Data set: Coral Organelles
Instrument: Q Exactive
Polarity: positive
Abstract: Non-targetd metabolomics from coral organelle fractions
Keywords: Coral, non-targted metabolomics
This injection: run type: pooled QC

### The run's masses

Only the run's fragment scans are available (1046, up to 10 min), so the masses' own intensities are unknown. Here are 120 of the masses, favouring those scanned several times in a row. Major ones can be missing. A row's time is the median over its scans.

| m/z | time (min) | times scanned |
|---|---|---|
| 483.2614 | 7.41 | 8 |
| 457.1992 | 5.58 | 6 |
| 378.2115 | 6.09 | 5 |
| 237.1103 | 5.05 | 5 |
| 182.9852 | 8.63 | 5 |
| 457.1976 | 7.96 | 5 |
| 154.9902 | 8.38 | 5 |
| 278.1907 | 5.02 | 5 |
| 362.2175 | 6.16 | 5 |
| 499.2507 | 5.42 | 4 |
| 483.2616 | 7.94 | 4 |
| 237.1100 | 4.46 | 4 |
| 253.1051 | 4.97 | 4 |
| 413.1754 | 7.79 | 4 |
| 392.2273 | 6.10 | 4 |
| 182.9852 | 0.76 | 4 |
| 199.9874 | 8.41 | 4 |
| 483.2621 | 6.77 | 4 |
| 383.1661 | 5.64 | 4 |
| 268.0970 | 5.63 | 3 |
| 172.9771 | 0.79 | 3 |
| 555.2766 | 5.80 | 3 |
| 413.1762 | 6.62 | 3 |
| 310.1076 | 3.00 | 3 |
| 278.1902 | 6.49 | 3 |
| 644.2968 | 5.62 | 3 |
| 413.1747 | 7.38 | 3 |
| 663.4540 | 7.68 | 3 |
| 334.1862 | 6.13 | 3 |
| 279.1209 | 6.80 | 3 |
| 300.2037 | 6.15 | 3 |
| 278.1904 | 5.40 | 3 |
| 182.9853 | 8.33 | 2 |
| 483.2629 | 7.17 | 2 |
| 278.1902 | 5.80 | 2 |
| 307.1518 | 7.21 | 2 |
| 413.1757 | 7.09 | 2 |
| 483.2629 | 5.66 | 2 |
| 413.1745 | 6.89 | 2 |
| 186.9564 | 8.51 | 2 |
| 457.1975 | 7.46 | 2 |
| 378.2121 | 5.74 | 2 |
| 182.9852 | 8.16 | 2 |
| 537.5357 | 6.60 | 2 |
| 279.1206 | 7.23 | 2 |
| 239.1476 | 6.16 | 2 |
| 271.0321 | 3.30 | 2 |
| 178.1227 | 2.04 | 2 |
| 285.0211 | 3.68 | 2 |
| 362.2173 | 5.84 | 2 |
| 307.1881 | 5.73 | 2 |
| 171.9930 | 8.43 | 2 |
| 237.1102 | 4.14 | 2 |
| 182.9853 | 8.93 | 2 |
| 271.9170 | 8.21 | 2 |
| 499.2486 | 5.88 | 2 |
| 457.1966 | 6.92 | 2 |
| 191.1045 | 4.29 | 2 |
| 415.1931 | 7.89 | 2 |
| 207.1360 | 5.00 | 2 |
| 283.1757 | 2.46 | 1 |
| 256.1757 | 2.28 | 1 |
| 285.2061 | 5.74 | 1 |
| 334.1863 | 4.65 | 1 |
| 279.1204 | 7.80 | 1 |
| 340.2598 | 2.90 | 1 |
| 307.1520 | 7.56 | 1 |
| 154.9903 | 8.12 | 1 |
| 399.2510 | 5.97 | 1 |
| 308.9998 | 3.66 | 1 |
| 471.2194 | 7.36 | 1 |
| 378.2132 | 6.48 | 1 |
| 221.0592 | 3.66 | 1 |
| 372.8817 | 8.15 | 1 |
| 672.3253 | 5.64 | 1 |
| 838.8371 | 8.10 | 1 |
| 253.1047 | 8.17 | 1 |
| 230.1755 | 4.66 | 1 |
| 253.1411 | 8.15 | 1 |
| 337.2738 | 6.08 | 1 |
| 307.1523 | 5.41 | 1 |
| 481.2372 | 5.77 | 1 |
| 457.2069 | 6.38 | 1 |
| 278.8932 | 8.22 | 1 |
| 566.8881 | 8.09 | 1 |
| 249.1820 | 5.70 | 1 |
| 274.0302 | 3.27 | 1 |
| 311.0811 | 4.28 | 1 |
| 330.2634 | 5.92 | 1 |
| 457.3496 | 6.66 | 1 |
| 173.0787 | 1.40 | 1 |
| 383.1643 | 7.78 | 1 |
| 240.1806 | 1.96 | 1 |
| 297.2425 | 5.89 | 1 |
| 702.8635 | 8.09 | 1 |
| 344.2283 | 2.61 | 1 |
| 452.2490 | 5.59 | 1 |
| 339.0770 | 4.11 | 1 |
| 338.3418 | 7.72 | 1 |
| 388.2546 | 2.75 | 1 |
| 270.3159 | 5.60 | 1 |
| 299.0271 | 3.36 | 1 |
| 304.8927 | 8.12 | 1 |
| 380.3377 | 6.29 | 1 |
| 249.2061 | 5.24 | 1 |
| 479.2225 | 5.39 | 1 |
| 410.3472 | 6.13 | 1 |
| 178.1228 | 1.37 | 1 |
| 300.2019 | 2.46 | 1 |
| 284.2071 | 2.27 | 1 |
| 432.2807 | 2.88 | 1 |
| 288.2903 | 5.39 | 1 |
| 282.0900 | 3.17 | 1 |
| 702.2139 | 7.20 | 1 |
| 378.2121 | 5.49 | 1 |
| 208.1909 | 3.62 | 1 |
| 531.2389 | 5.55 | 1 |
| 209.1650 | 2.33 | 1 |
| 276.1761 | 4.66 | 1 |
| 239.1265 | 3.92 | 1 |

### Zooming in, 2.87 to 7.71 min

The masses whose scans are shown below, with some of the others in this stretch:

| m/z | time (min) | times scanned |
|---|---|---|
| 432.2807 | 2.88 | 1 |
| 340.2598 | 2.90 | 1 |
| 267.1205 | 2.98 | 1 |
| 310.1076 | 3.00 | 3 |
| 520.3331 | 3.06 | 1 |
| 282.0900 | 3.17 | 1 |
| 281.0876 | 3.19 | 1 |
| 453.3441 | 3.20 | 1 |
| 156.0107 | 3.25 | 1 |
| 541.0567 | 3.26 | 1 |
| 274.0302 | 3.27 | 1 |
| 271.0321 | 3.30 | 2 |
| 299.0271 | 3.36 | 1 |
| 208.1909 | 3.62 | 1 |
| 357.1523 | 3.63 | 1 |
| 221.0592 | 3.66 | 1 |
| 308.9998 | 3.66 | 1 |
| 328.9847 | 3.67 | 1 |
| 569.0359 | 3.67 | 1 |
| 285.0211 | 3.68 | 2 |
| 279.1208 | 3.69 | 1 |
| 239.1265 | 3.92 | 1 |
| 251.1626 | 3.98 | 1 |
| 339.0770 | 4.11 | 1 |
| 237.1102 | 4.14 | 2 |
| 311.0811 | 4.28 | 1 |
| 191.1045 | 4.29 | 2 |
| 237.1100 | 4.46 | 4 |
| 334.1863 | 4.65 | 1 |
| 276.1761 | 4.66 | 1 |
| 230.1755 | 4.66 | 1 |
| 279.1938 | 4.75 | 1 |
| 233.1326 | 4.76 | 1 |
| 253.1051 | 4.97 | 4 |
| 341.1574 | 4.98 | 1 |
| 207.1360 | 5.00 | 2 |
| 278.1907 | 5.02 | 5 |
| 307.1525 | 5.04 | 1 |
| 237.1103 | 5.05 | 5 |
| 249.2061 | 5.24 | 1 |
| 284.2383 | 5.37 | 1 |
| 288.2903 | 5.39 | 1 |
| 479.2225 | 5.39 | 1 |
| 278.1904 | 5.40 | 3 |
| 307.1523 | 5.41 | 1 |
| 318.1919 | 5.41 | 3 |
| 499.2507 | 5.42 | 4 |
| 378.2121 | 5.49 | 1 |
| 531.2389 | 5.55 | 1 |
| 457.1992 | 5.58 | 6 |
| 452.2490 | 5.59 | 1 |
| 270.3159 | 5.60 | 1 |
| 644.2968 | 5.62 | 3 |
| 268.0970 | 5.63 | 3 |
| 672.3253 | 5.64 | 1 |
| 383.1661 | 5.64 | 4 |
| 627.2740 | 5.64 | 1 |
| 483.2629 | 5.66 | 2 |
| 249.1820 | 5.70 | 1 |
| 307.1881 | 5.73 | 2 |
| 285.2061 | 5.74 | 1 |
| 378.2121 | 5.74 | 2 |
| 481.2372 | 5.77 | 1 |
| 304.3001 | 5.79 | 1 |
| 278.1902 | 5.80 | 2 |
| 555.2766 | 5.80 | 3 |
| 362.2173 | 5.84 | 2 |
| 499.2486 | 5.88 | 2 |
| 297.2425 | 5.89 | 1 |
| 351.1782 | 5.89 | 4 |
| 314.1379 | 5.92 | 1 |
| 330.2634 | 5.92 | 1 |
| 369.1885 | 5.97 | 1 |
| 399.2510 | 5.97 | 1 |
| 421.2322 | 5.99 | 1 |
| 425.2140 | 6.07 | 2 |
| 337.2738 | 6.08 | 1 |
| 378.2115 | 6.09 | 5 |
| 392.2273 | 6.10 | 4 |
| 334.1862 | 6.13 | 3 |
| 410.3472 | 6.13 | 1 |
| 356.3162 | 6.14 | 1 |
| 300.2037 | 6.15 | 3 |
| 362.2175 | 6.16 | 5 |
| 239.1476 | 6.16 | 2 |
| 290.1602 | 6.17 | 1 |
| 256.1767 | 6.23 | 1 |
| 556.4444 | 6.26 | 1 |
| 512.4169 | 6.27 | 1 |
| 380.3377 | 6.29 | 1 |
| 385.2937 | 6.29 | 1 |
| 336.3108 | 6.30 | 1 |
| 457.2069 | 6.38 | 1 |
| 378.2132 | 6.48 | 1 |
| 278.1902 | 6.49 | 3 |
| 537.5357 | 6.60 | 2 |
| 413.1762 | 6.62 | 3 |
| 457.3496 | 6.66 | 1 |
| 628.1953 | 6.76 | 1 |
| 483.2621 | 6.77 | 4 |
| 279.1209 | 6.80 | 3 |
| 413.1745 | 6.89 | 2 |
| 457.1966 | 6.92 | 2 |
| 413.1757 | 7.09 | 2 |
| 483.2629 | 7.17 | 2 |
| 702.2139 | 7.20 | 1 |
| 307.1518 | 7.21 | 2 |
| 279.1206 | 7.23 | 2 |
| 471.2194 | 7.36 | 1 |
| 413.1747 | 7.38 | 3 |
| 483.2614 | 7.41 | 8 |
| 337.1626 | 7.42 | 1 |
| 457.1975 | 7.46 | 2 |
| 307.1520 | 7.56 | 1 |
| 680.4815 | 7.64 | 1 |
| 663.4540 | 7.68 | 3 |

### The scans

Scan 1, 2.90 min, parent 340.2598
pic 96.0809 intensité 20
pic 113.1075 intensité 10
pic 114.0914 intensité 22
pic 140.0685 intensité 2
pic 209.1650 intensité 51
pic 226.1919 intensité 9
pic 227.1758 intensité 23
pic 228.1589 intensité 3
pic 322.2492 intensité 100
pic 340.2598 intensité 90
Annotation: The ion is C18H34N3O3+. Likely class: Lactams.
Annotated peaks: 340.2598: C18H34N3O3+ precursor; 322.2492: C18H32N3O2+; 227.1758: C12H23N2O2+; 226.1919: C12H24N3O+; 209.1650: C12H21N2O+; 114.0914: C6H12NO+; 113.1075: C6H13N2+; 96.0809: C6H10N+

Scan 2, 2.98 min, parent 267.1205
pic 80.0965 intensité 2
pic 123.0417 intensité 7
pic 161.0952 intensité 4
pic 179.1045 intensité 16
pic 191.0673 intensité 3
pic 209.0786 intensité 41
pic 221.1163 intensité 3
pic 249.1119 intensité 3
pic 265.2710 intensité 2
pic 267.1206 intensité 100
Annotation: Likely formula C12H20O5 ([M+Na]+, ion C12H20NaO5+).
Annotated peaks: 267.1206: C12H20NaO5+ precursor; 209.0786: C9H14NaO4+; 191.0673: C9H12NaO3+; 179.1045: C9H16NaO2+

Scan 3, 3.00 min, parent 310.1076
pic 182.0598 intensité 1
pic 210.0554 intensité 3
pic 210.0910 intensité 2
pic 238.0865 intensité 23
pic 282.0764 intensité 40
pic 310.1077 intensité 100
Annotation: Best ion formula, uncertain: C18H16NO4+.
Annotated peaks: 310.1077: C18H16NO4+ precursor; 282.0764: C16H12NO4+; 238.0865: C15H12NO2+; 210.0910: C14H12NO+; 210.0554: C13H8NO2+

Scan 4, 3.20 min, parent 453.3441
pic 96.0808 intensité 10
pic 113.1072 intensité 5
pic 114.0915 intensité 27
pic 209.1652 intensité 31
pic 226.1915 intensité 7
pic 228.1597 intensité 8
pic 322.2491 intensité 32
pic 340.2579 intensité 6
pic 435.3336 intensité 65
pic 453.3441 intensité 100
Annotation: The ion is C24H45N4O4+. Likely class: Lactams.
Annotated peaks: 453.3441: C24H45N4O4+ precursor; 435.3336: C24H43N4O3+; 322.2491: C18H32N3O2+; 228.1597: C12H22NO3+; 226.1915: C12H24N3O+; 209.1652: C12H21N2O+; 114.0915: C6H12NO+; 113.1072: C6H13N2+; 96.0808: C6H10N+

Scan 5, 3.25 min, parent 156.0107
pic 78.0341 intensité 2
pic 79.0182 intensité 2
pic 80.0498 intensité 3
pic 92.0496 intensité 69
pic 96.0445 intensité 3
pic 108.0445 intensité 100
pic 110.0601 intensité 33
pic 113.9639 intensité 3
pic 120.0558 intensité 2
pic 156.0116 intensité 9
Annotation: Sulfanilic acid, Nc1ccc(S(=O)(=O)O)cc1; C6H7NO3S, [M+H-H2O]+. No standard was run. Likely class: Benzene and substituted derivatives.
Annotated peaks: 156.0116: C6H6NO2S+ precursor; 108.0445: C6H6NO+; 92.0496: C6H6N+ from *c1ccc(N)cc1
Ranked candidates for C6H7NO3S [M+H-H2O]+: Sulfanilic acid, Nc1ccc(S(=O)(=O)O)cc1: 96%; none of these: 4%

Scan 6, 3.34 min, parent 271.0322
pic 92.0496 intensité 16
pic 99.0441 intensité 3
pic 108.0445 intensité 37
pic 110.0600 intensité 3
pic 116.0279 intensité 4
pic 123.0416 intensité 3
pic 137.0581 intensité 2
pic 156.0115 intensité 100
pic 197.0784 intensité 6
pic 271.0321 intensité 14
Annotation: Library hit: sulfamethizole; C9H10N4O2S2; [M+H]+; Cc1nnc(NS(=O)(=O)c2ccc(N)cc2)s1. Compound class: Benzenoids > Benzene and substituted derivatives.
Annotated peaks: 271.0321: C9H11N4O2S2+ precursor; 156.0115: C6H6NO2S+ from *S(=O)(=O)c1ccc(N)cc1; 116.0279: C3H6N3S+; 110.0600: C6H8NO+; 108.0445: C6H6NO+; 92.0496: C6H6N+ from *c1ccc(N)cc1

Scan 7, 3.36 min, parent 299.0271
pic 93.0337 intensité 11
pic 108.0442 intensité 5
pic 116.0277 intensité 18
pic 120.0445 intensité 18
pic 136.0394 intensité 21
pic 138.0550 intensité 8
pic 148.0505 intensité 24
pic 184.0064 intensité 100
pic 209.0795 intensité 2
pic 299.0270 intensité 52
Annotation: Likely formula C10H10N4O3S2 ([M+H]+, ion C10H11N4O3S2+). Likely class: Benzene and substituted derivatives.
Annotated peaks: 299.0270: C10H11N4O3S2+ precursor; 184.0064: C7H6NO3S+; 148.0505: C7H6N3O+; 138.0550: C7H8NO2+; 136.0394: C7H6NO2+; 120.0445: C7H6NO+; 116.0277: C3H6N3S+; 108.0442: C6H6NO+; 93.0337: C6H5O+
Ranked candidates for C10H10N4O3S2 [M+H]+: Cc1nnc(NS(=O)(=O)c2ccc(NC=O)cc2)s1 (in silico): 22%; none of these: 78%

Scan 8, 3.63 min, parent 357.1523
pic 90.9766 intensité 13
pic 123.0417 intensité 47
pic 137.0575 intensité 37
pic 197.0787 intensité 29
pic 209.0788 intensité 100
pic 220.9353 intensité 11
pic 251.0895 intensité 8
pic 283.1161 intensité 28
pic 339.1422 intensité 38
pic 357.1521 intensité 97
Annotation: Best ion formula, uncertain: C15H26NaO8+.
Annotated peaks: 357.1521: C15H26NaO8+ precursor; 339.1422: C15H24NaO7+; 283.1161: C12H20NaO6+; 251.0895: C11H16NaO5+; 209.0788: C9H14NaO4+; 197.0787: C8H14NaO4+

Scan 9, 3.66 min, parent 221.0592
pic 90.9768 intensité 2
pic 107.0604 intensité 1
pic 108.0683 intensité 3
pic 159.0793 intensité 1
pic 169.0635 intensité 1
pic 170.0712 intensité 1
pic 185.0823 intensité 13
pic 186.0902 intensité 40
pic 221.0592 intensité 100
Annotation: Likely formula C10H9ClN4 ([M+H]+, ion C10H10ClN4+).
Annotated peaks: 221.0592: C10H10ClN4+ precursor; 186.0902: C10H10N4+•; 185.0823: C10H9N4+
Ranked candidates for C10H9ClN4 [M+H]+: 4-N-(6-chloropyridazin-3-yl)benzene-1,4-diamine, Nc1ccc(Nc2ccc(Cl)nn2)cc1: 29%; 4-N-(5-chloropyrimidin-2-yl)benzene-1,4-diamine, Nc1ccc(Nc2ncc(Cl)cn2)cc1: 4%; Nc1ccc(Nc2nccc(Cl)n2)cc1 (in silico): 3%; none of these: 64%

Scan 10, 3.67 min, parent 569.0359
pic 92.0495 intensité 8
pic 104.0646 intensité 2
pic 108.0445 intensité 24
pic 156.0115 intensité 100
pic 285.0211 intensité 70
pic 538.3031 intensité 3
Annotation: The ion is C20H19Cl2N8O4S2+. Likely class: Benzene and substituted derivatives.
Annotated peaks: 108.0445: C6H6NO+; 92.0495: C6H6N+

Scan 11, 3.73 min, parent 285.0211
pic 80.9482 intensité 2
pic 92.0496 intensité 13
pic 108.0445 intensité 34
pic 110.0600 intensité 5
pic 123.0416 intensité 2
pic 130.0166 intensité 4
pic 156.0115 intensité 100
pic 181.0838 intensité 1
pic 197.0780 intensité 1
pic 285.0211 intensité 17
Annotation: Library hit: Sulfachloropyridazine; C10H9ClN4O2S; [M+H]+; Nc1ccc(S(=O)(=O)Nc2ccc(Cl)nn2)cc1. Belongs to Benzene and substituted derivatives.
Annotated peaks: 285.0211: C10H10ClN4O2S+ precursor; 156.0115: C6H6NO2S+ from *S(=O)(=O)c1ccc(N)cc1; 130.0166: C4H5ClN3+ from *Nc1ccc(Cl)nn1; 110.0600: C6H8NO+; 108.0445: C6H6NO+; 92.0496: C6H6N+ from *c1ccc(N)cc1

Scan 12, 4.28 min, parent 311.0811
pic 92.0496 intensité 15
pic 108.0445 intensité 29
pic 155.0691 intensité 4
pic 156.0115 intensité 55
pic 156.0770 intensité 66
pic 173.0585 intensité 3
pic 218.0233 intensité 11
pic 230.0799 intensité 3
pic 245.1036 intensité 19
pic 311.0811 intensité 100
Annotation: C12H14N4O4S, seen as [M+H]+. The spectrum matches Sulfadimethoxine, COc1cc(NS(=O)(=O)c2ccc(N)cc2)nc(OC)n1 (MSI level 2). Belongs to Benzene and substituted derivatives.
Annotated peaks: 311.0811: C12H15N4O4S+ precursor; 245.1036: C12H13N4O2+; 218.0233: C6H8N3O4S+ from *S(=O)(=O)Nc1cc(OC)nc(OC)n1; 156.0770: C6H10N3O2+ from *Nc1cc(OC)nc(OC)n1; 156.0115: C6H6NO2S+ from *S(=O)(=O)c1ccc(N)cc1; 108.0445: C6H6NO+; 92.0496: C6H6N+ from *c1ccc(N)cc1

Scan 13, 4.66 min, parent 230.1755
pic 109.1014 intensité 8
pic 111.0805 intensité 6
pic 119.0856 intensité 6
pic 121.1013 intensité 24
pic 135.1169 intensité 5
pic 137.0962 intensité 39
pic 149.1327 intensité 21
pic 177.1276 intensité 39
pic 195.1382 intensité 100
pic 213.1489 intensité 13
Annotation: Level 3: related to the [M+NH4]+ ion of 2-((1S)-1-Hydroxypentyl)-4-methoxy-2,3-dihydropyran-6-one, CCCCC(O)C1CC(OC)=CC(=O)O1, with +CH2 -O (-1.9793 Da). So [M+NH4]+ of C12H20O3. Treat the relationship as a lead only.
Annotated peaks: 213.1489: C12H21O3+; 195.1382: C12H19O2+; 177.1276: C12H17O+; 149.1327: C11H17+; 137.0962: C9H13O+; 135.1169: C10H15+; 121.1013: C9H13+; 119.0856: C9H11+; 111.0805: C7H11O+; 109.1014: C8H13+

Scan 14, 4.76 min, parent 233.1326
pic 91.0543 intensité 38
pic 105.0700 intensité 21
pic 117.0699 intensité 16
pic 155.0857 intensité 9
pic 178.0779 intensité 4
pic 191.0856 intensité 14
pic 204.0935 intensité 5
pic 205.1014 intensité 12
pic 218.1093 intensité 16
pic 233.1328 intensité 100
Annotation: The ion is C18H17+.
Annotated peaks: 233.1328: C18H17+ precursor; 218.1093: C17H14+•; 205.1014: C16H13+; 204.0935: C16H12+•; 191.0856: C15H11+; 178.0779: C14H10+•; 155.0857: C12H11+; 117.0699: C9H9+; 105.0700: C8H9+; 91.0543: C7H7+

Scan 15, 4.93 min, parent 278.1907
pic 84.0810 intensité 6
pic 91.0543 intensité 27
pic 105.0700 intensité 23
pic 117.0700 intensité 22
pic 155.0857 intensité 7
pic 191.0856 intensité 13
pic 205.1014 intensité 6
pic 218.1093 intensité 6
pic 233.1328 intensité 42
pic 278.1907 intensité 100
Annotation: C20H23N, seen as [M+H]+. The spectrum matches Amitriptyline, CN(C)CCC=C1c2ccccc2CCc2ccccc21 (MSI level 2). Compound class: Benzenoids > Dibenzocycloheptenes.
Annotated peaks: 278.1907: C20H24N+ precursor; 233.1328: C18H17+; 218.1093: C17H14+•; 205.1014: C16H13+ from *C=C1c2ccccc2CCc2ccccc21; 191.0856: C15H11+; 155.0857: C12H11+; 117.0700: C9H9+; 105.0700: C8H9+; 91.0543: C7H7+ benzyl/tropylium; 84.0810: C5H10N+

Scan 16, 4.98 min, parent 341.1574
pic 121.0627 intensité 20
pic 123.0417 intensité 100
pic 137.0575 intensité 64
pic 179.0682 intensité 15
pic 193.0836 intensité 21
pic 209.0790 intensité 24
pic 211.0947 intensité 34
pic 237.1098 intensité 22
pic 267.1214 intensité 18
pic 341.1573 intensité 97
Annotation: Likely formula C15H26O7 ([M+Na]+, ion C15H26NaO7+).
Annotated peaks: 341.1573: C15H26NaO7+ precursor; 267.1214: C12H20NaO5+; 211.0947: C9H16NaO4+; 209.0790: C9H14NaO4+; 121.0627: C6H10NaO+

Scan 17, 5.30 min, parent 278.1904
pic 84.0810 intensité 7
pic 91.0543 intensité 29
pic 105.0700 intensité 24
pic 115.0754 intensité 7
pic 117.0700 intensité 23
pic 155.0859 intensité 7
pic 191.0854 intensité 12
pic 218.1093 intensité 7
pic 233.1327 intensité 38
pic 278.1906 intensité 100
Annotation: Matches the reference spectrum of Amitriptyline. Formula C20H23N, ion [M+H]+, structure C1Cc2ccccc2C(=CCCN(C)C)c2ccccc21. Class: Benzenoids / Dibenzocycloheptenes.
Annotated peaks: 278.1906: C20H24N+ precursor; 233.1327: C18H17+; 218.1093: C17H14+•; 191.0854: C15H11+; 155.0859: C12H11+; 117.0700: C9H9+; 105.0700: C8H9+; 91.0543: C7H7+ benzyl/tropylium; 84.0810: C5H10N+

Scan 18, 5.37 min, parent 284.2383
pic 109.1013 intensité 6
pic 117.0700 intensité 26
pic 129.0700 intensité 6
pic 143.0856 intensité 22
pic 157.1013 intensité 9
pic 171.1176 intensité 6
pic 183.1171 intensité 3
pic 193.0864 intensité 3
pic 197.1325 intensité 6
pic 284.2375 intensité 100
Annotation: The ion is C20H30N+.
Annotated peaks: 284.2375: C20H30N+ precursor; 197.1325: C15H17+; 183.1171: C14H15+; 171.1176: C13H15+; 157.1013: C12H13+; 143.0856: C11H11+; 129.0700: C10H9+; 117.0700: C9H9+; 109.1013: C8H13+

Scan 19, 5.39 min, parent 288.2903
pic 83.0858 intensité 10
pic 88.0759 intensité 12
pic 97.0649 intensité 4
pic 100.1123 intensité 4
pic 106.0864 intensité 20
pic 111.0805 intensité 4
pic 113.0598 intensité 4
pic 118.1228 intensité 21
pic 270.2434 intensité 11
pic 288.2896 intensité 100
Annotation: The ion is C17H38NO2+.
Annotated peaks: 288.2896: C17H38NO2+ precursor; 111.0805: C7H11O+; 97.0649: C6H9O+; 83.0858: C6H11+

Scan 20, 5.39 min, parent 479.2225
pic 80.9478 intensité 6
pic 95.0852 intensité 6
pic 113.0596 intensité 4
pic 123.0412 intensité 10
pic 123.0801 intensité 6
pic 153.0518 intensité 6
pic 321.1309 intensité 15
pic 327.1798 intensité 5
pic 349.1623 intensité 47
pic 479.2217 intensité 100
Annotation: By mass alone: 113.0596 C6H9O2+, 95.0852 C7H11+.

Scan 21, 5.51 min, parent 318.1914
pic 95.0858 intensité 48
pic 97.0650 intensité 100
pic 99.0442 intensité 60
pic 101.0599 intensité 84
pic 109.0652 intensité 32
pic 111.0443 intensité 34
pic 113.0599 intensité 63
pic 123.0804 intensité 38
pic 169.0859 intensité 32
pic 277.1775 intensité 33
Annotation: Likely formula C15H24O6 ([M+NH4]+, ion C15H28NO6+).
Annotated peaks: 169.0859: C9H13O3+; 113.0599: C6H9O2+; 111.0443: C6H7O2+; 109.0652: C7H9O+; 101.0599: C5H9O2+; 99.0442: C5H7O2+; 97.0650: C6H9O+; 95.0858: C7H11+

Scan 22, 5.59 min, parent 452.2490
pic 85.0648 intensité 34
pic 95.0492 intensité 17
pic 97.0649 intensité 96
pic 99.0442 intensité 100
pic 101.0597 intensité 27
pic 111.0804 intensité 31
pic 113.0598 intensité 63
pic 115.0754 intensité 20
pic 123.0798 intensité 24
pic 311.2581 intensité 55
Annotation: Likely formula C20H34O10 ([M+NH4]+, ion C20H38NO10+).
Annotated peaks: 311.2581: C19H35O3+; 115.0754: C6H11O2+; 113.0598: C6H9O2+; 111.0804: C7H11O+; 101.0597: C5H9O2+; 99.0442: C5H7O2+; 97.0649: C6H9O+; 95.0492: C6H7O+; 85.0648: C5H9O+

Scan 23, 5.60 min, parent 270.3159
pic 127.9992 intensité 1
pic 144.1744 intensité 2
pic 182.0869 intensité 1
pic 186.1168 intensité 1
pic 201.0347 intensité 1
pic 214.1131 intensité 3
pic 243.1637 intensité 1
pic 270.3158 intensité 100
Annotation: Best ion formula, uncertain: C18H40N+.

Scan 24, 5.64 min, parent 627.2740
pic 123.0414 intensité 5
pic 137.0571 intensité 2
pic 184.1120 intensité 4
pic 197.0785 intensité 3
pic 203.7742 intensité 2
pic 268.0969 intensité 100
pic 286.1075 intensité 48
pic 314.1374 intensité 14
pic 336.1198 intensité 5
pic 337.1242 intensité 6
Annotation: The ion is C36H39N2O8+. Likely class: Coumarins and derivatives.
Annotated peaks: 314.1374: C15H22O7+•; 286.1075: C16H16NO4+; 268.0969: C16H14NO3+; 184.1120: C13H14N+

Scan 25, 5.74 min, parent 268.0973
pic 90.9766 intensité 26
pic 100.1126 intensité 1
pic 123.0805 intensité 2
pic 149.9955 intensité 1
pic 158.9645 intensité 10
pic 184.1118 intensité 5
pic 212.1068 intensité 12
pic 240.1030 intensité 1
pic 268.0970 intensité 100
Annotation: Best ion formula, uncertain: C16H14NO3+.

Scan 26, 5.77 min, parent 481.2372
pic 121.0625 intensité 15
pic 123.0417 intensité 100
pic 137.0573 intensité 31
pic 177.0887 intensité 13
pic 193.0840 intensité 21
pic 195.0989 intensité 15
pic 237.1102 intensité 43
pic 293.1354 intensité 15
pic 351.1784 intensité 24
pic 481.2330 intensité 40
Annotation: Unassigned.

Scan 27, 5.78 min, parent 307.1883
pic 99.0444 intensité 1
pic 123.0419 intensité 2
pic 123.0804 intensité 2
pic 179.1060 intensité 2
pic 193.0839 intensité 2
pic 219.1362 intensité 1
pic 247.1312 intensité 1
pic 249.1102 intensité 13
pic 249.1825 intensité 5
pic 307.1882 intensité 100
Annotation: The ion is C16H28NaO4+. Another ion of the same compound would help confirm this.
Annotated peaks: 307.1882: C16H28NaO4+ precursor; 249.1825: C14H26NaO2+; 249.1102: C12H18NaO4+; 247.1312: C13H20NaO3+; 219.1362: C12H20NaO2+; 179.1060: C11H15O2+; 99.0444: C5H7O2+

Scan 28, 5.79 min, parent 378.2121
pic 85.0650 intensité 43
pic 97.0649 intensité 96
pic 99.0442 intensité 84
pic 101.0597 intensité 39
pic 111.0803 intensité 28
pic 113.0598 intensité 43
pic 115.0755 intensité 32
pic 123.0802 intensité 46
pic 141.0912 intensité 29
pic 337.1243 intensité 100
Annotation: Best ion formula, uncertain: C17H32NO8+. This scan alone may not settle the call.
Annotated peaks: 141.0912: C8H13O2+; 115.0755: C6H11O2+; 113.0598: C6H9O2+; 111.0803: C7H11O+; 101.0597: C5H9O2+; 99.0442: C5H7O2+; 97.0649: C6H9O+; 85.0650: C5H9O+

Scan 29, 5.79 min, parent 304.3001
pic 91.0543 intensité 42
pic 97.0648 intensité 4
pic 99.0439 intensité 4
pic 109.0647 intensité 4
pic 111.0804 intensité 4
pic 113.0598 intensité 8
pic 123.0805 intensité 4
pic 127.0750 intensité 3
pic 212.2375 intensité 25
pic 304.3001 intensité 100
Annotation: Tentatively Benzododecinium, CCCCCCCCCCCC[N+](C)(C)Cc1ccccc1 or a related isomer (C21H38N, [M]+). Likely class: Benzene and substituted derivatives.
Annotated peaks: 304.3001: C21H38N+ precursor; 212.2375: C14H30N+; 91.0543: C7H7+

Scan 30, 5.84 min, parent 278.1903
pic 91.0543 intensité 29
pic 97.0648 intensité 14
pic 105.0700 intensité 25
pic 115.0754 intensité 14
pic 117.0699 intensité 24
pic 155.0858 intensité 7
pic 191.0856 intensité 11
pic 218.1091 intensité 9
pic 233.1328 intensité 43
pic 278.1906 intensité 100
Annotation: The ion is C20H24N+. Likely class: Dibenzocycloheptenes.
Annotated peaks: 278.1906: C20H24N+ precursor; 233.1328: C18H17+; 218.1091: C17H14+•; 191.0856: C15H11+; 155.0858: C12H11+; 117.0699: C9H9+; 105.0700: C8H9+; 91.0543: C7H7+

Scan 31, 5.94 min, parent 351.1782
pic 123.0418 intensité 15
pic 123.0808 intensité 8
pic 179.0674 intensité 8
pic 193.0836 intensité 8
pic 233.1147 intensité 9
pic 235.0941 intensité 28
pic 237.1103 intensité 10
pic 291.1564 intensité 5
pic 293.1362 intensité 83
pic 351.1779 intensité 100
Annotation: Likely formula C17H28O6 ([M+Na]+, ion C17H28NaO6+).
Annotated peaks: 351.1779: C17H28NaO6+ precursor; 293.1362: C14H22NaO5+; 291.1564: C15H24NaO4+; 235.0941: C11H16NaO4+; 233.1147: C12H18NaO3+

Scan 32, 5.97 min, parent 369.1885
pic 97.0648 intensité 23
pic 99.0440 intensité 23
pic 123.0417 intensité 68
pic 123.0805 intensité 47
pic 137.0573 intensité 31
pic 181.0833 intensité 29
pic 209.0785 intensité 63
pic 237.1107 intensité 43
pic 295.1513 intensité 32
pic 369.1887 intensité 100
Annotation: Likely formula C17H30O7 ([M+Na]+, ion C17H30NaO7+).
Annotated peaks: 369.1887: C17H30NaO7+ precursor; 295.1513: C14H24NaO5+; 209.0785: C9H14NaO4+; 181.0833: C8H14NaO3+; 99.0440: C5H7O2+; 97.0648: C6H9O+

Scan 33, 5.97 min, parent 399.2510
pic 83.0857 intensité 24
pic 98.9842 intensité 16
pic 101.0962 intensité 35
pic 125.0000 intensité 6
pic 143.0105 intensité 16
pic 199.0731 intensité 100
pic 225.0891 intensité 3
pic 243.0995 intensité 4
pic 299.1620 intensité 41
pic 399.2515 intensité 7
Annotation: Neutral formula C18H39O7P ([M+H]+); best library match Tri(butoxyethyl)phosphate, SMILES C(CCC)OCCOP(=O)(OCCOCCCC)OCCOCCCC. Compound class: Organic acids and derivatives / Organic phosphoric acids and derivatives.
Annotated peaks: 399.2515: C18H40O7P+ precursor; 299.1620: C12H28O6P+ from *OP(=O)(OCCOCCCC)OCCOCCCC; 243.0995: C8H20O6P+; 225.0891: C8H18O5P+; 199.0731: C6H16O5P+; 143.0105: C2H8O5P+; 125.0000: C2H6O4P+; 101.0962: C6H13O+ from *CCOCCCC; 98.9842: H4O4P+; 83.0857: C6H11+

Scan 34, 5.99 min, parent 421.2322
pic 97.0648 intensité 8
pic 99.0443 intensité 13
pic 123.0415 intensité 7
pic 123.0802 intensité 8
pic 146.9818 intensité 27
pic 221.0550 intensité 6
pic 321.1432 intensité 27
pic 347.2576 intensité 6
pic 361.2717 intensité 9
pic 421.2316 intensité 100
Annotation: Elutes with scan 33, and together they fit one molecule, C18H39O7P, as [M+H]+ there and [M+Na]+ here. [M+Na]+ of C18H39O7P; best candidate, uncertain: Tri(butoxyethyl)phosphate, CCCCOCCOP(=O)(OCCOCCCC)OCCOCCCC. Likely class: Organic phosphoric acids and derivatives.
Annotated peaks: 421.2316: C18H39NaO7P+ precursor; 321.1432: C12H27NaO6P+; 221.0550: C6H15NaO5P+; 146.9818: C2H5NaO4P+; 99.0443: C5H7O2+; 97.0648: C6H9O+
Ranked candidates for C18H39O7P [M+Na]+: Tri(butoxyethyl)phosphate, CCCCOCCOP(=O)(OCCOCCCC)OCCOCCCC: 64%; tris[2-(2-methylpropoxy)ethyl] phosphate, CC(C)COCCOP(=O)(OCCOCC(C)C)OCCOCC(C)C: 6%; none of these: 30%

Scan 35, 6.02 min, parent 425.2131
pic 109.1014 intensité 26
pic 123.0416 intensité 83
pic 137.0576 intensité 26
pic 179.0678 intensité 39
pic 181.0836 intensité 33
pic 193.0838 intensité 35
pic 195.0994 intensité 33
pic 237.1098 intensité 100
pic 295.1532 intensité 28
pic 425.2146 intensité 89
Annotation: Likely formula C20H34O8 ([M+Na]+, ion C20H34NaO8+).
Annotated peaks: 425.2146: C20H34NaO8+ precursor; 295.1532: C16H23O5+; 195.0994: C9H16NaO3+; 181.0836: C8H14NaO3+; 109.1014: C8H13+

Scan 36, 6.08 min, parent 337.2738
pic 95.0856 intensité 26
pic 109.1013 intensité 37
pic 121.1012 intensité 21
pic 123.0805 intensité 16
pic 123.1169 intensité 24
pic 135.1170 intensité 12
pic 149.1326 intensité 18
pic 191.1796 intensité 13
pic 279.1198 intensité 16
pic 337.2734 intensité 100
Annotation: The ion is C21H37O3+.
Annotated peaks: 337.2734: C21H37O3+ precursor; 191.1796: C14H23+; 149.1326: C11H17+; 135.1170: C10H15+; 123.1169: C9H15+; 121.1012: C9H13+; 109.1013: C8H13+; 95.0856: C7H11+

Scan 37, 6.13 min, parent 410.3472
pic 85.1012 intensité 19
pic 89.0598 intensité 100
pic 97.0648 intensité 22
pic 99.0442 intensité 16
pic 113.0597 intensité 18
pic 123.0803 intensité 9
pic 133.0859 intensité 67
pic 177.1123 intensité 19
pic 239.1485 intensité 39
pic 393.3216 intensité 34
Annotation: Tentatively 2-[2-[2-[2-(2-undecoxyethoxy)ethoxy]ethoxy]ethoxy]ethanol, CCCCCCCCCCCOCCOCCOCCOCCOCCO or a related isomer (C21H44O6, [M+NH4]+). Likely class: Organooxygen compounds.
Annotated peaks: 393.3216: C21H45O6+; 239.1485: C10H23O6+; 113.0597: C6H9O2+; 99.0442: C5H7O2+; 97.0648: C6H9O+; 85.1012: C6H13+

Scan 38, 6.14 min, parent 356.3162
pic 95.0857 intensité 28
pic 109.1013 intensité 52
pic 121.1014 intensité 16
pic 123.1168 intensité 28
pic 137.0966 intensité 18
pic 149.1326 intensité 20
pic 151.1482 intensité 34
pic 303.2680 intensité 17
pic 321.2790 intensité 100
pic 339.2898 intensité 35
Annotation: Likely formula C21H38O3 ([M+NH4]+, ion C21H42NO3+).
Annotated peaks: 339.2898: C21H39O3+; 321.2790: C21H37O2+; 303.2680: C21H35O+; 151.1482: C11H19+; 149.1326: C11H17+; 137.0966: C9H13O+; 123.1168: C9H15+; 121.1014: C9H13+; 109.1013: C8H13+; 95.0857: C7H11+

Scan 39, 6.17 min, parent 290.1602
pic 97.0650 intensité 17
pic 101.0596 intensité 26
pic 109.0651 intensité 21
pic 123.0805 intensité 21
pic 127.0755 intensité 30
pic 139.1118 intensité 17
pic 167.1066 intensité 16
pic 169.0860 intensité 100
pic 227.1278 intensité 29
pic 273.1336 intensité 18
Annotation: The ion is C13H24NO6+.
Annotated peaks: 273.1336: C13H21O6+; 227.1278: C12H19O4+; 169.0860: C9H13O3+; 167.1066: C10H15O2+; 139.1118: C9H15O+; 127.0755: C7H11O2+; 109.0651: C7H9O+; 101.0596: C5H9O2+; 97.0650: C6H9O+

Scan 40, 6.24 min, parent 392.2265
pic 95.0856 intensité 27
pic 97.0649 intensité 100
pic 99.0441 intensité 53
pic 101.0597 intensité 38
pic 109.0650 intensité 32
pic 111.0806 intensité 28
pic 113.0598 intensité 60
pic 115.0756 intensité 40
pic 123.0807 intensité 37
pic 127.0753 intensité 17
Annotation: Best ion formula, uncertain: C18H34NO8+.
Annotated peaks: 127.0753: C7H11O2+; 115.0756: C6H11O2+; 113.0598: C6H9O2+; 111.0806: C7H11O+; 109.0650: C7H9O+; 101.0597: C5H9O2+; 99.0441: C5H7O2+; 97.0649: C6H9O+; 95.0856: C7H11+

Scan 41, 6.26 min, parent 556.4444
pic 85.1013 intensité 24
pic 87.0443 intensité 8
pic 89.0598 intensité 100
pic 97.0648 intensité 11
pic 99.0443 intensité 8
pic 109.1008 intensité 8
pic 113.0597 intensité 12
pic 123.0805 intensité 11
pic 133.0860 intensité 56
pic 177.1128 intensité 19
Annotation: Tentatively Octaethylene glycol monododecyl ether, CCCCCCCCCCCCOCCOCCOCCOCCOCCOCCOCCOCCO or a related isomer (C28H58O9, [M+NH4]+). Likely class: Organooxygen compounds.
Annotated peaks: 177.1128: C8H17O4+; 133.0860: C6H13O3+; 113.0597: C6H9O2+; 109.1008: C8H13+; 99.0443: C5H7O2+; 97.0648: C6H9O+; 89.0598: C4H9O2+; 87.0443: C4H7O2+; 85.1013: C6H13+

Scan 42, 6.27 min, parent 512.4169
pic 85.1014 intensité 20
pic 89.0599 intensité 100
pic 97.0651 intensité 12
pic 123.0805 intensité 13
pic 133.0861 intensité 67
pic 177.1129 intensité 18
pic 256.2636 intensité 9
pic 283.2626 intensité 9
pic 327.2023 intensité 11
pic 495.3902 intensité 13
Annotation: Tentatively Dodecylheptaglycol, CCCCCCCCCCCCOCCOCCOCCOCCOCCOCCOCCO or a related isomer (C26H54O8, [M+NH4]+). Likely class: Organooxygen compounds.
Annotated peaks: 495.3902: C26H55O8+; 327.2023: C14H31O8+; 256.2636: C16H34NO+; 177.1129: C8H17O4+; 133.0861: C6H13O3+; 97.0651: C6H9O+; 89.0599: C4H9O2+; 85.1014: C6H13+

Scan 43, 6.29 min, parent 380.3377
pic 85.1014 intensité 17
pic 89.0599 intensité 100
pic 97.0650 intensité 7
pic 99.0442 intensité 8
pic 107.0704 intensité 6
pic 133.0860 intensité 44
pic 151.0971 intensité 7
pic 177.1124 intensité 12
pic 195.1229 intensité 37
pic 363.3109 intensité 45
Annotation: [M+NH4]+ of C20H42O5; probably 3,6,9,12-Tetraoxatetracosan-1-ol, CCCCCCCCCCCCOCCOCCOCCOCCO or a near isomer. Likely class: Organooxygen compounds.
Annotated peaks: 363.3109: C20H43O5+; 195.1229: C8H19O5+; 151.0971: C6H15O4+; 107.0704: C4H11O3+; 99.0442: C5H7O2+; 97.0650: C6H9O+; 85.1014: C6H13+

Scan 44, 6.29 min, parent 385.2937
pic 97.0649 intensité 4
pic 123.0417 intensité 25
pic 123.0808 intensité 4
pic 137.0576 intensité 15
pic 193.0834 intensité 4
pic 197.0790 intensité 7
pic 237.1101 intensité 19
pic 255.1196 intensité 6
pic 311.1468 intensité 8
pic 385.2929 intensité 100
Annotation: Elutes with scan 43, and together they fit one molecule, C20H42O5, as [M+NH4]+ there and [M+Na]+ here. [M+Na]+ of C20H42O5; probably 3,6,9,12-Tetraoxatetracosan-1-ol, CCCCCCCCCCCCOCCOCCOCCOCCO or a near isomer. Likely class: Organooxygen compounds. Another ion of the same compound would help confirm this.
Annotated peaks: 385.2929: C20H42NaO5+ precursor; 97.0649: C6H9O+

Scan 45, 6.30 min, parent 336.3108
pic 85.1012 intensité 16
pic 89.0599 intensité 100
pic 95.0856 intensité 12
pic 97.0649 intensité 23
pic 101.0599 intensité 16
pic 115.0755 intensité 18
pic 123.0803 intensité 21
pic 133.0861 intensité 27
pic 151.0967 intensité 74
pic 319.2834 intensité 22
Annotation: Neutral losses: NH3 to 319.2834. By mass alone: 151.0967 C6H15O4+, 133.0861 C6H13O3+, 115.0755 C6H11O2+, 101.0599 C5H9O2+, 97.0649 C6H9O+, 95.0856 C7H11+, 89.0599 C4H9O2+, 85.1012 C6H13+. Possible markers: 133.0861 (polyethylene glycol unit), 89.0599 (polyethylene glycol unit).

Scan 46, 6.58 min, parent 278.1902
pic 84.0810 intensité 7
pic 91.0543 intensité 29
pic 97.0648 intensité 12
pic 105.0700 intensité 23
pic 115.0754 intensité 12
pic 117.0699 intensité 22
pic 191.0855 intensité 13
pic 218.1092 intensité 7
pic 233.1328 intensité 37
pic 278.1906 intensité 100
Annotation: The ion is C20H24N+. Likely class: Dibenzocycloheptenes.
Annotated peaks: 278.1906: C20H24N+ precursor; 233.1328: C18H17+; 218.1092: C17H14+•; 191.0855: C15H11+; 117.0699: C9H9+; 105.0700: C8H9+; 91.0543: C7H7+; 84.0810: C5H10N+

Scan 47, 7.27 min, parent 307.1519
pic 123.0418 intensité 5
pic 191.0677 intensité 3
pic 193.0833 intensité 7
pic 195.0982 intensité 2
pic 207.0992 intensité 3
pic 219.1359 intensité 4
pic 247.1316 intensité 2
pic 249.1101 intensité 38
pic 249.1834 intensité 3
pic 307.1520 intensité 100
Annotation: Likely formula C15H24O5 ([M+Na]+, ion C15H24NaO5+).
Annotated peaks: 307.1520: C15H24NaO5+ precursor; 249.1101: C12H18NaO4+; 247.1316: C13H20NaO3+; 219.1359: C12H20NaO2+; 207.0992: C10H16NaO3+; 191.0677: C9H12NaO3+

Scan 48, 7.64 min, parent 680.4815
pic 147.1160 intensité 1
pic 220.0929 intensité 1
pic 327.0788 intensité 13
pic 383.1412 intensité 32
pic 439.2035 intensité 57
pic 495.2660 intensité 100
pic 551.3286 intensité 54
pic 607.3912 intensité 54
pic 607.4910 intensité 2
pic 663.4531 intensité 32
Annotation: Tris(2,4-di-tert-butylphenyl)phosphate, CC(C)(C)c1ccc(OP(=O)(Oc2ccc(C(C)(C)C)cc2C(C)(C)C)Oc2ccc(C(C)(C)C)cc2C(C)(C)C)c(C(C)(C)C)c1 or a close isomer (C42H63O4P, [M+NH4]+). Likely class: Organic phosphoric acids and derivatives.
Annotated peaks: 663.4531: C42H64O4P+; 607.3912: C38H56O4P+; 551.3286: C34H48O4P+; 495.2660: C30H40O4P+; 439.2035: C26H32O4P+; 383.1412: C22H24O4P+; 327.0788: C18H16O4P+
Ranked candidates for C42H63O4P [M+NH4]+: Tris(2,4-di-tert-butylphenyl)phosphate, CC(C)(C)c1ccc(OP(=O)(Oc2ccc(C(C)(C)C)cc2C(C)(C)C)Oc2ccc(C(C)(C)C)cc2C(C)(C)C)c(C(C)(C)C)c1: 48%; none of these: 52%

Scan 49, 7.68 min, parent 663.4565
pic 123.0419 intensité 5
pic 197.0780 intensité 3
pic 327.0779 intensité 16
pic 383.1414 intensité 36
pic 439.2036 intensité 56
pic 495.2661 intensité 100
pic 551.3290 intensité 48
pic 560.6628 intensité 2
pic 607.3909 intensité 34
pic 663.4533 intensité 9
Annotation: Comes out with scan 48, and the two masses fit one molecule, C42H63O4P, as [M+NH4]+ there and [M+H]+ here. [M+H]+, C42H63O4P, CC(C)(C)c1ccc(OP(=O)(Oc2ccc(C(C)(C)C)cc2C(C)(C)C)Oc2ccc(C(C)(C)C)cc2C(C)(C)C)c(C(C)(C)C)c1, Tris(2,4-di-tert-butylphenyl)phosphate [level 2]. (Organic acids and derivatives > Organic phosphoric acids and derivatives).
Annotated peaks: 663.4533: C42H64O4P+ precursor; 607.3909: C38H56O4P+; 551.3290: C34H48O4P+; 495.2661: C30H40O4P+; 439.2036: C26H32O4P+; 383.1414: C22H24O4P+

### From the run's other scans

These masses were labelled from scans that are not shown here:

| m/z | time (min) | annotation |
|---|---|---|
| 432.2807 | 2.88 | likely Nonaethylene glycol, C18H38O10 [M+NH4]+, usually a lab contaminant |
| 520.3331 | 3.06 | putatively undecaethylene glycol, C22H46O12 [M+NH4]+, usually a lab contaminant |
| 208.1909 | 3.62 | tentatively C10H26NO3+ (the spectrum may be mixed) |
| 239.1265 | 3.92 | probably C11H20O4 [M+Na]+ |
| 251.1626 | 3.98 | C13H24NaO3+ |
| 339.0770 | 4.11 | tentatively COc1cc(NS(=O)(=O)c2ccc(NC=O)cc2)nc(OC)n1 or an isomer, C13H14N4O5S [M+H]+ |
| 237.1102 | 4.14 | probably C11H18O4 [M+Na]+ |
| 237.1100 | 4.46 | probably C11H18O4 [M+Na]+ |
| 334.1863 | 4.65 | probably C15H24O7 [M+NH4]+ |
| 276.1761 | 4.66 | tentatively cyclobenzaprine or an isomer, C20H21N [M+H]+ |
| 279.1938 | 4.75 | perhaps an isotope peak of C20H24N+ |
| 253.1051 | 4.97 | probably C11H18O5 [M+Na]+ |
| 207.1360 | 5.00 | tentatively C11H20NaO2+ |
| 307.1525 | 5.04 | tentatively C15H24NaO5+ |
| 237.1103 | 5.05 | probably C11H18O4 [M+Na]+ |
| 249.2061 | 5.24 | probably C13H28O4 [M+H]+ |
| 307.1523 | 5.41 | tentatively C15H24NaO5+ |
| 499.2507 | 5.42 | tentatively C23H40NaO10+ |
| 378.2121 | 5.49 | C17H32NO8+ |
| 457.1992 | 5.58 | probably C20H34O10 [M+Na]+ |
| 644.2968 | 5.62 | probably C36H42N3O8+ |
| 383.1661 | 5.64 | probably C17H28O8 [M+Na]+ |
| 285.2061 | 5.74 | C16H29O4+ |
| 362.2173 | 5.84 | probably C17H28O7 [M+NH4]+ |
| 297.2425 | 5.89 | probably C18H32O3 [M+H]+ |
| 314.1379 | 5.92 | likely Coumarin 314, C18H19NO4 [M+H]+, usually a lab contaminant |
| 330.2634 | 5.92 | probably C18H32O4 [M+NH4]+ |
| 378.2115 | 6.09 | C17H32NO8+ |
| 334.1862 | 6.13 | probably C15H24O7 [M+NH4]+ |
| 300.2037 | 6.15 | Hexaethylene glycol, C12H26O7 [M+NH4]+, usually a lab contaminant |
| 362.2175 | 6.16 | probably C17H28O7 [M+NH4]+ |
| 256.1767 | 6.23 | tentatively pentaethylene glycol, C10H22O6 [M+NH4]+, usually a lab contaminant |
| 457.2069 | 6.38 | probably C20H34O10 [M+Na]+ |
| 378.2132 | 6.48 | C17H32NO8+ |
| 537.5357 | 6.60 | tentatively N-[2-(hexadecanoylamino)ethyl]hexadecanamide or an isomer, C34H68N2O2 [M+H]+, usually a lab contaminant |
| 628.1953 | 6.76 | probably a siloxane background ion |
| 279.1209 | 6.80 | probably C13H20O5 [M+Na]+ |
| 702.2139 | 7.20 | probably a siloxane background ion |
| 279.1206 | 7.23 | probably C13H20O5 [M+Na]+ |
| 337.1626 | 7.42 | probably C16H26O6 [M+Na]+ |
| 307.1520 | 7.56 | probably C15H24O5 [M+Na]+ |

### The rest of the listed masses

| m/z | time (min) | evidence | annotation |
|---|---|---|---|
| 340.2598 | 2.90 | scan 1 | C18H34N3O3+ |
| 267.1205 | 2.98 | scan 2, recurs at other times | probably C12H20O5 [M+Na]+ (perhaps background, or a peak's tail) |
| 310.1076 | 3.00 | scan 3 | tentatively C18H16NO4+ |
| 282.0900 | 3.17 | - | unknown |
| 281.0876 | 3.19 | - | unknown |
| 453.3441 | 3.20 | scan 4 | C24H45N4O4+ |
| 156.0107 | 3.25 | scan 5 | Sulfanilic acid, C6H7NO3S [M+H-H2O]+, usually a lab contaminant |
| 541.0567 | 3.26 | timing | probably [2M+H]+ of the molecule that gives 271.0321 (putatively sulfamethizole), often an added standard |
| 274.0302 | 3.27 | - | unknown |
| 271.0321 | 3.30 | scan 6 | putatively sulfamethizole, C9H10N4O2S2 [M+H]+, often an added standard |
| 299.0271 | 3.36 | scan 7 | probably C10H10N4O3S2 [M+H]+ |
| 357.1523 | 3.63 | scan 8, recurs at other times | tentatively C15H26NaO8+ (perhaps background, or a peak's tail) |
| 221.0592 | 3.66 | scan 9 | probably C10H9ClN4 [M+H]+ |
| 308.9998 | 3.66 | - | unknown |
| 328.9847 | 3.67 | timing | probably [M+2Na-H]+ of the molecule that gives 285.0211 (putatively Sulfachloropyridazine), often an added standard |
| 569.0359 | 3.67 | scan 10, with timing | probably [2M+H]+ of the molecule that gives 285.0211 (putatively Sulfachloropyridazine), often an added standard |
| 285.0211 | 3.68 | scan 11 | putatively Sulfachloropyridazine, C10H9ClN4O2S [M+H]+, often an added standard |
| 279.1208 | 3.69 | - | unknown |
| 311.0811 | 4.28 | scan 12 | putatively Sulfadimethoxine, C12H14N4O4S [M+H]+, often an added standard |
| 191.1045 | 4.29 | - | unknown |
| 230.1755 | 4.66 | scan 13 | probably C12H20O3 [M+NH4]+ |
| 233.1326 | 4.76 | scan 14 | C18H17+ |
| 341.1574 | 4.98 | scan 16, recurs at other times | probably C15H26O7 [M+Na]+ (perhaps background, or a peak's tail) |
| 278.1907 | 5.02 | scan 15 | putatively Amitriptyline, C20H23N [M+H]+ |
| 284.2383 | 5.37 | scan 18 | C20H30N+ |
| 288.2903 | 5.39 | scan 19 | C17H38NO2+ |
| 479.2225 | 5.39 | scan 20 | unknown |
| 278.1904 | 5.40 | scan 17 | putatively Amitriptyline, C20H23N [M+H]+ |
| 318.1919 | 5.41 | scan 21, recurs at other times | probably C15H24O6 [M+NH4]+ (perhaps background, or a peak's tail) |
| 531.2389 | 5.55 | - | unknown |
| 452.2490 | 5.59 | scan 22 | probably C20H34O10 [M+NH4]+ |
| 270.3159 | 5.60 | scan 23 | tentatively C18H40N+ |
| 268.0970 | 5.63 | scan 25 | tentatively C16H14NO3+ |
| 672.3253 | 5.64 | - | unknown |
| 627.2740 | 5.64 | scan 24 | C36H39N2O8+ |
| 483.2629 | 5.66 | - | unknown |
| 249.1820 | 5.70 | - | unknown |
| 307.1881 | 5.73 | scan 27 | probably C16H28NaO4+ |
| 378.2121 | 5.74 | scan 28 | tentatively C17H32NO8+ |
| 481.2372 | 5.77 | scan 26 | unknown |
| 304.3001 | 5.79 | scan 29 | tentatively Benzododecinium or an isomer, C21H38N [M]+, usually a lab contaminant |
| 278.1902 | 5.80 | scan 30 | C20H24N+ |
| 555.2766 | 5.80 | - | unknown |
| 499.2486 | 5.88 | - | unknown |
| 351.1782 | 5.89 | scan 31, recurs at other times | probably C17H28O6 [M+Na]+ (perhaps background, or a peak's tail) |
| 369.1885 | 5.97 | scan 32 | probably C17H30O7 [M+Na]+ |
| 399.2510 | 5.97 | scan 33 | putatively Tri(butoxyethyl)phosphate, C18H39O7P [M+H]+, usually a lab contaminant |
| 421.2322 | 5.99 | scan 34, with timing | probably [M+Na]+ of the molecule that gives 399.2510 (putatively Tri(butoxyethyl)phosphate), usually a lab contaminant |
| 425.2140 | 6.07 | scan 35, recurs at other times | probably C20H34O8 [M+Na]+ (perhaps background, or a peak's tail) |
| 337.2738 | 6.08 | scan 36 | C21H37O3+ |
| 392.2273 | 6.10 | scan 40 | tentatively C18H34NO8+ |
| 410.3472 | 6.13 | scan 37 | tentatively 2-[2-[2-[2-(2-undecoxyethoxy)ethoxy]ethoxy]ethoxy]ethanol or an isomer, C21H44O6 [M+NH4]+, usually a lab contaminant |
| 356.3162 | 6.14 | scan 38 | probably C21H38O3 [M+NH4]+ |
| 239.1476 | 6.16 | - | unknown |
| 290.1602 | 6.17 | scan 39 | C13H24NO6+ |
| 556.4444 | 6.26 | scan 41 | tentatively Octaethylene glycol monododecyl ether or an isomer, C28H58O9 [M+NH4]+, usually a lab contaminant |
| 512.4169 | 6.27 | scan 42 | tentatively Dodecylheptaglycol or an isomer, C26H54O8 [M+NH4]+, usually a lab contaminant |
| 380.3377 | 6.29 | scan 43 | likely 3,6,9,12-Tetraoxatetracosan-1-ol or an isomer, C20H42O5 [M+NH4]+, usually a lab contaminant |
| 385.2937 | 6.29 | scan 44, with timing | probably [M+Na]+ of the molecule that gives 380.3377 (likely 3,6,9,12-Tetraoxatetracosan-1-ol or an isomer), usually a lab contaminant |
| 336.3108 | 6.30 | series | likely an ethoxylated polymer, one of a series with steps of C2H4O |
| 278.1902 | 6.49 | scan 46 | C20H24N+ |
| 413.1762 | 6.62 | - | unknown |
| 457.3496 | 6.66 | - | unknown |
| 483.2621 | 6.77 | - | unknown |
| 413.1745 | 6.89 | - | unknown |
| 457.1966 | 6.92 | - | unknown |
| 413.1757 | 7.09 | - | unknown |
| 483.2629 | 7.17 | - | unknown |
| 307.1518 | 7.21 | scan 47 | probably C15H24O5 [M+Na]+ |
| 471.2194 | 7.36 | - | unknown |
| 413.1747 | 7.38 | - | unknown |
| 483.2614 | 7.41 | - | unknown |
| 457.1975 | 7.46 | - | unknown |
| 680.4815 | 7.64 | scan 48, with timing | probably [M+NH4]+ of the molecule that gives 663.4540 (putatively Tris(2,4-di-tert-butylphenyl)phosphate), usually a lab contaminant |
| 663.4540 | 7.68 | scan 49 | putatively Tris(2,4-di-tert-butylphenyl)phosphate, C42H63O4P [M+H]+, usually a lab contaminant |

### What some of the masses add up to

- At 3.30 min, 2 masses probably come from one molecule, putatively sulfamethizole (C9H10N4O2S2), often an added standard: 271.0321 [M+H]+ and 541.0567 [2M+H]+.
- At 3.68 min, 3 masses probably come from one molecule, putatively Sulfachloropyridazine (C10H9ClN4O2S), often an added standard: 285.0211 [M+H]+, 328.9847 [M+2Na-H]+ and 569.0359 [2M+H]+.
- At 5.97 min, 2 masses probably come from one molecule, putatively Tri(butoxyethyl)phosphate (C18H39O7P), usually a lab contaminant: 399.2510 [M+H]+ and 421.2322 [M+Na]+.
- At 6.29 min, 2 masses probably come from one molecule, likely 3,6,9,12-Tetraoxatetracosan-1-ol or an isomer (C20H42O5), usually a lab contaminant: 380.3377 [M+NH4]+ and 385.2937 [M+Na]+.
- At 7.68 min, 2 masses probably come from one molecule, putatively Tris(2,4-di-tert-butylphenyl)phosphate (C42H63O4P), usually a lab contaminant: 663.4540 [M+H]+ and 680.4815 [M+NH4]+.